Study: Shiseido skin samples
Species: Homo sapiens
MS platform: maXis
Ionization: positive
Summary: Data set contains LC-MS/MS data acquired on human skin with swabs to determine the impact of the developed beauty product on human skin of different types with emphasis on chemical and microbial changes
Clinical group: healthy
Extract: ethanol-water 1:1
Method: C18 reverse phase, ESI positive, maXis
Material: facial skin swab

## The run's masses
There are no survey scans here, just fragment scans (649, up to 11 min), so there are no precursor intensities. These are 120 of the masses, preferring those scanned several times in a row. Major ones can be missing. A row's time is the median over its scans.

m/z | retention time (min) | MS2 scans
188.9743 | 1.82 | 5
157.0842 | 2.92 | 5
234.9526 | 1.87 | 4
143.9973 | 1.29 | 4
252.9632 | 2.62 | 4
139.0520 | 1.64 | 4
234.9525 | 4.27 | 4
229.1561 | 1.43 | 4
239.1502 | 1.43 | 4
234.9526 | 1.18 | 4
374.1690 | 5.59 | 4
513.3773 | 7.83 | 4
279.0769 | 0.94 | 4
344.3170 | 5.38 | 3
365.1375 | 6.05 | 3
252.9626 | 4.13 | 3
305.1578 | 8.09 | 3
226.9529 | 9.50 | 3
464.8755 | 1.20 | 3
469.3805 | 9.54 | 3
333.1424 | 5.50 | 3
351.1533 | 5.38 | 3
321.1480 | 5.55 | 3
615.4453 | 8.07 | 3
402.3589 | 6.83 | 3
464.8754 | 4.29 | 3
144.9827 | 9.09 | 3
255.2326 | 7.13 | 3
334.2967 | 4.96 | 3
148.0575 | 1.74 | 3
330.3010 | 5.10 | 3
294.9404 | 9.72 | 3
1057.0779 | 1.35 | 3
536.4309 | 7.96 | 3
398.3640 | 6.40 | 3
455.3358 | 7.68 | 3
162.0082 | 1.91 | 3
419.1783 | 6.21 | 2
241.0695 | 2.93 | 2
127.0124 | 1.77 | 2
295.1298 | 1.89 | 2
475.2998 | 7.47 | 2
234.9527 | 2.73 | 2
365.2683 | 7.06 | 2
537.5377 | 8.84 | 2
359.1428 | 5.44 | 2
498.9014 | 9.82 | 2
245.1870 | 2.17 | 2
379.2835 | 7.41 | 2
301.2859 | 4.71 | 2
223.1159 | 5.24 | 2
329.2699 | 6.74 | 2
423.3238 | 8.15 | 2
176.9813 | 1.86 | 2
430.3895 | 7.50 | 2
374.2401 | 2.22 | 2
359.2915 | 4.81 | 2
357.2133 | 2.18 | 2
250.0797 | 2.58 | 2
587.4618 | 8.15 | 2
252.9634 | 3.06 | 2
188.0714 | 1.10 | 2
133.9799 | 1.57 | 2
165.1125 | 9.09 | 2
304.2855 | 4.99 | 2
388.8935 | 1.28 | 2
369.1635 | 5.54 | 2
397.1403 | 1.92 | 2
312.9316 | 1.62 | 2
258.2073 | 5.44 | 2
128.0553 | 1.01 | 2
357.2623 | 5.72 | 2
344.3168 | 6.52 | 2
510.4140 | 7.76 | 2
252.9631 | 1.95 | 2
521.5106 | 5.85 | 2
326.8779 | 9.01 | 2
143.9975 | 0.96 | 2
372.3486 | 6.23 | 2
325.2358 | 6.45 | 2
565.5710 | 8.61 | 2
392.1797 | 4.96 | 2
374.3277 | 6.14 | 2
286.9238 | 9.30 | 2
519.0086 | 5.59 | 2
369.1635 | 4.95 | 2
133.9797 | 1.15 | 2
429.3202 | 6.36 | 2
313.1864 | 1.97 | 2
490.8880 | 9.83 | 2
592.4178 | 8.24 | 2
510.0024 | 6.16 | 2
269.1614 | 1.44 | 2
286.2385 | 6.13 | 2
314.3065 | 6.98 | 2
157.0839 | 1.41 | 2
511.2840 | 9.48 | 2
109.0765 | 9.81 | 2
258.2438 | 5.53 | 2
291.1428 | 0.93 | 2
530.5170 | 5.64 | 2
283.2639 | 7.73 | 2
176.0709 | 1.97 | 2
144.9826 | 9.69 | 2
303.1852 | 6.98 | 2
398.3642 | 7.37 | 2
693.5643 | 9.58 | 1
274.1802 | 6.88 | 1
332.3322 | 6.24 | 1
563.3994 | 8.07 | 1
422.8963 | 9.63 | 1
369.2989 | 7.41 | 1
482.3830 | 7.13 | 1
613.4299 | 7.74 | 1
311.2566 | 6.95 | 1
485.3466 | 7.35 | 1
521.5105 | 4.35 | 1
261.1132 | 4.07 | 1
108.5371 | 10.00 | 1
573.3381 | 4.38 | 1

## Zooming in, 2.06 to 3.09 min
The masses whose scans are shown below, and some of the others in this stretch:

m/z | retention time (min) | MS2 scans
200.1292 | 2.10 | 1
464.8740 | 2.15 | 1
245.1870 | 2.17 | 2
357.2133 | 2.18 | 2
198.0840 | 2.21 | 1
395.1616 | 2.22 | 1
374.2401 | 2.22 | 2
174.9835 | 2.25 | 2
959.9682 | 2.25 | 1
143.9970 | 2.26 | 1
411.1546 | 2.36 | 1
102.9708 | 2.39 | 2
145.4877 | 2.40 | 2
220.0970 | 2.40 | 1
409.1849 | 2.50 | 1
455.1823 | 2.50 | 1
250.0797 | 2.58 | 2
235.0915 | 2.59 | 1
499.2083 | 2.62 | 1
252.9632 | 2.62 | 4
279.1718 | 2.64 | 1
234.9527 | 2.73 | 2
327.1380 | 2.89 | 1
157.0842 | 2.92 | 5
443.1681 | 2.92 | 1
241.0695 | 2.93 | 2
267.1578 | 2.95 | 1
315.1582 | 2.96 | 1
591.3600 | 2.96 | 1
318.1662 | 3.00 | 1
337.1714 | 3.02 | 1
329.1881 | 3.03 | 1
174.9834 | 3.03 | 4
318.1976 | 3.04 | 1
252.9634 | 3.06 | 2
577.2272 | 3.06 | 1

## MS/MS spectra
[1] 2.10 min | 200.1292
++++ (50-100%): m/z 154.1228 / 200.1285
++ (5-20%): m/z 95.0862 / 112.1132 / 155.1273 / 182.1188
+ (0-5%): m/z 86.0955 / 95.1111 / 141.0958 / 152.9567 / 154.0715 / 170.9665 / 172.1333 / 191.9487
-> Ion C10H18NO3+, likely [M+H]+ of C10H17NO3; structure open. Confidence 0.97.
Chance of each structure for C10H17NO3 [M+H]+: 4-(acetamidomethyl)cyclohexane-1-carboxylic acid, CC(=O)NCC1CCC(C(=O)O)CC1: 27%; 1-acetamido-4-methylcyclohexane-1-carboxylic acid, CC(=O)NC1(C(=O)O)CCC(C)CC1: 7%; 2-acetamido-2-cyclohexylacetic acid, CC(=O)NC(C(=O)O)C1CCCCC1: 6%; other: 60%
Peak assignments: m/z 200.1285 precursor; m/z 182.1188 C10H16NO2+ (loss of H2O); m/z 154.1228 C9H16NO+ (loss of CH2O2); m/z 112.1132 C7H14N+ (loss of C3H4O3); m/z 95.0862 C7H11+ (loss of C3H7NO3)

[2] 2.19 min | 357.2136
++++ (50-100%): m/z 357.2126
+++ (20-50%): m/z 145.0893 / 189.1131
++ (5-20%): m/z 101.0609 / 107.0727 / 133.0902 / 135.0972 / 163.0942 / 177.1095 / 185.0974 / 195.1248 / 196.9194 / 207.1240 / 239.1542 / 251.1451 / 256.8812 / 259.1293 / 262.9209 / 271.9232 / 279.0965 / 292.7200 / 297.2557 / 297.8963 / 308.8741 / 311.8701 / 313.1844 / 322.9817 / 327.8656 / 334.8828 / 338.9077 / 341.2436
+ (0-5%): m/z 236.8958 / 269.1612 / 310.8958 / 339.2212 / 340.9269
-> Ion formula probably C15H33O9+. This scan alone may not settle the call.

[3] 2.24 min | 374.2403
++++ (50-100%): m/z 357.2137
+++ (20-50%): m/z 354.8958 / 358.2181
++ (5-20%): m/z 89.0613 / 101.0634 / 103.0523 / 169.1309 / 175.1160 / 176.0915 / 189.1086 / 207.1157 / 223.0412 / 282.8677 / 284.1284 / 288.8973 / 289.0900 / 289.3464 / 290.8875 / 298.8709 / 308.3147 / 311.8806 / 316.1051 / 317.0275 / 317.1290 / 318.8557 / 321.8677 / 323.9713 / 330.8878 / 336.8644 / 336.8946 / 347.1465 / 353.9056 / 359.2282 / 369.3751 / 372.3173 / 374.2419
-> Ion formula C15H36NO9+; adduct and structure open. This scan alone may not settle the call.

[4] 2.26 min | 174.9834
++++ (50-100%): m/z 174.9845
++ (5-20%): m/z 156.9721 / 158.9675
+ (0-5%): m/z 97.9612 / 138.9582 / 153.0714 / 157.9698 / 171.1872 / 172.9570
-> Reads as inorganic or metal-containing ion. Confidence 0.80.

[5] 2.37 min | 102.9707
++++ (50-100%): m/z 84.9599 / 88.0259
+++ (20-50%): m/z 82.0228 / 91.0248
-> Reads as inorganic or metal-containing ion. This scan alone may not settle the call. Confidence 0.77.

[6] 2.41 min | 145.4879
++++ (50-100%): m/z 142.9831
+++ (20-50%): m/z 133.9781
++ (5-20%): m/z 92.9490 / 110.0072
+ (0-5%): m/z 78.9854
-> Reads as inorganic or metal-containing ion. This scan alone may not settle the call. Confidence 0.74.

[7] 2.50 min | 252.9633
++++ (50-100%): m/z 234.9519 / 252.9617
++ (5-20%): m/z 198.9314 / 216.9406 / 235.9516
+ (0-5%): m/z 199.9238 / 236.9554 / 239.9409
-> Reads as inorganic or metal-containing ion. Confidence 0.80.

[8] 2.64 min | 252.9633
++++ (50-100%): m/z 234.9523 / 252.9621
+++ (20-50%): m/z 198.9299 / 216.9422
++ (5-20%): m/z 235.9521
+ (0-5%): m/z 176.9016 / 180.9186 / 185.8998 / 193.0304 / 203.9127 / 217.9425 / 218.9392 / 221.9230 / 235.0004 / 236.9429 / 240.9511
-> Reads as inorganic or metal-containing ion. Confidence 0.80.

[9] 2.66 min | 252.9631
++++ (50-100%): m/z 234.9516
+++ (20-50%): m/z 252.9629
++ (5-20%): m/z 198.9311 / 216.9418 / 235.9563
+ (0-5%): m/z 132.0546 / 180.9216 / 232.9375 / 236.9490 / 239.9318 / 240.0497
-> Reads as inorganic or metal-containing ion. Confidence 0.80.

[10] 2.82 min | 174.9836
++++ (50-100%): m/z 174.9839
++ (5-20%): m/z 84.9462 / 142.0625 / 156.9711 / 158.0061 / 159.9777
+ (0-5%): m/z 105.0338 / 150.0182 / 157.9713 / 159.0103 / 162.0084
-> Reads as inorganic or metal-containing ion. This scan alone may not settle the call. Confidence 0.78.

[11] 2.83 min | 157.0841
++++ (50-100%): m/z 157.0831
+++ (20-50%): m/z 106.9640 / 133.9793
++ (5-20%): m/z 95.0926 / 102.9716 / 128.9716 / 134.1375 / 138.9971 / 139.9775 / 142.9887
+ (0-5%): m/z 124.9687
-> Reads as inorganic or metal-containing ion. Confidence 0.80.

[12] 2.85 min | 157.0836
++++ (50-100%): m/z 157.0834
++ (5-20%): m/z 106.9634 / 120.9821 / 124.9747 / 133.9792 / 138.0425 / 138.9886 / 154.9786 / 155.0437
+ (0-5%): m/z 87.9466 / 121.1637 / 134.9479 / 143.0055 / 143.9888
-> Ion formula probably C6H14NaO3+. This scan alone may not settle the call.

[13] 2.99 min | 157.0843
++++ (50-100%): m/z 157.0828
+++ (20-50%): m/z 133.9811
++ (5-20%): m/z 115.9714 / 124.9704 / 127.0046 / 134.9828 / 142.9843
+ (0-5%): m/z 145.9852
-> Reads as inorganic or metal-containing ion. Confidence 0.80.

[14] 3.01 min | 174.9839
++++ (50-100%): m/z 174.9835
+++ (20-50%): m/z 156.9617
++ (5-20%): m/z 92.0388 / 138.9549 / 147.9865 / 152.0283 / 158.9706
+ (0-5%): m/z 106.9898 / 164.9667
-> Reads as inorganic or metal-containing ion. This scan alone may not settle the call. Confidence 0.78.

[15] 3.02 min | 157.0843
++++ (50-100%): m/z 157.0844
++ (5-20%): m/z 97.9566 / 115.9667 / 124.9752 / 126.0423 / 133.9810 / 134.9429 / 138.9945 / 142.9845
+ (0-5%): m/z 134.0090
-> Reads as inorganic or metal-containing ion. This scan alone may not settle the call. Confidence 0.78.

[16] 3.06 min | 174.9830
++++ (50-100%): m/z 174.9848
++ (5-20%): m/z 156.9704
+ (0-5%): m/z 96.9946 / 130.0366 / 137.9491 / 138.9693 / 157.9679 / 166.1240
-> Reads as inorganic or metal-containing ion. This scan alone may not settle the call. Confidence 0.77.

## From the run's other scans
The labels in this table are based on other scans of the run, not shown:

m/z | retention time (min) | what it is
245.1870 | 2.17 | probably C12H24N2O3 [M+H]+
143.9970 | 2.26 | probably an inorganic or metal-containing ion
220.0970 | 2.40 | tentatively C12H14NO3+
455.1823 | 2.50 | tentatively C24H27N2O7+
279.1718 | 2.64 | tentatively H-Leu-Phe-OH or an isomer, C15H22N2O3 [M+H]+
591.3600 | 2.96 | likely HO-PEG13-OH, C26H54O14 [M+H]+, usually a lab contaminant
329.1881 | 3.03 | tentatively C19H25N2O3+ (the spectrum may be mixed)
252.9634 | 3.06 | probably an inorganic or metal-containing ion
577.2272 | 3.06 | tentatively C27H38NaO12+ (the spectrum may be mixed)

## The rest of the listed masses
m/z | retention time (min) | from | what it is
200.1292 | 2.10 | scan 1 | probably C10H17NO3 [M+H]+
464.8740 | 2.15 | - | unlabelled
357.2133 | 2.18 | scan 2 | tentatively C15H33O9+
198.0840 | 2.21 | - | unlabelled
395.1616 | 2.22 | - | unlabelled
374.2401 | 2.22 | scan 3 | probably C15H36NO9+
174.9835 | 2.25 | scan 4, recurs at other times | probably an inorganic or metal-containing ion (perhaps background, or a peak's tail)
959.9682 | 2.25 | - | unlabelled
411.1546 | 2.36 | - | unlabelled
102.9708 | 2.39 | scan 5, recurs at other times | probably an inorganic or metal-containing ion (perhaps background, or a peak's tail)
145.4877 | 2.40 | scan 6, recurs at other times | probably an inorganic or metal-containing ion (perhaps background, or a peak's tail)
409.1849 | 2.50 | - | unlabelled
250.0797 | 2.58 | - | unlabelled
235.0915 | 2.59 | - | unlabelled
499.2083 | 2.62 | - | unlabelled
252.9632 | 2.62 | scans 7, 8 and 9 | probably an inorganic or metal-containing ion
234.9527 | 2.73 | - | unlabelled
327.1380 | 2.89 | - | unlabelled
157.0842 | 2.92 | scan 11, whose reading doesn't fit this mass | unlabelled
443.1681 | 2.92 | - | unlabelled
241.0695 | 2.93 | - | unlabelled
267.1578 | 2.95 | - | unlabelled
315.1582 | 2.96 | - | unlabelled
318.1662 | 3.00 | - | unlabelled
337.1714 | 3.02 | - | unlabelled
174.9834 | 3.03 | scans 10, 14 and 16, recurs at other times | probably an inorganic or metal-containing ion (perhaps background, or a peak's tail)
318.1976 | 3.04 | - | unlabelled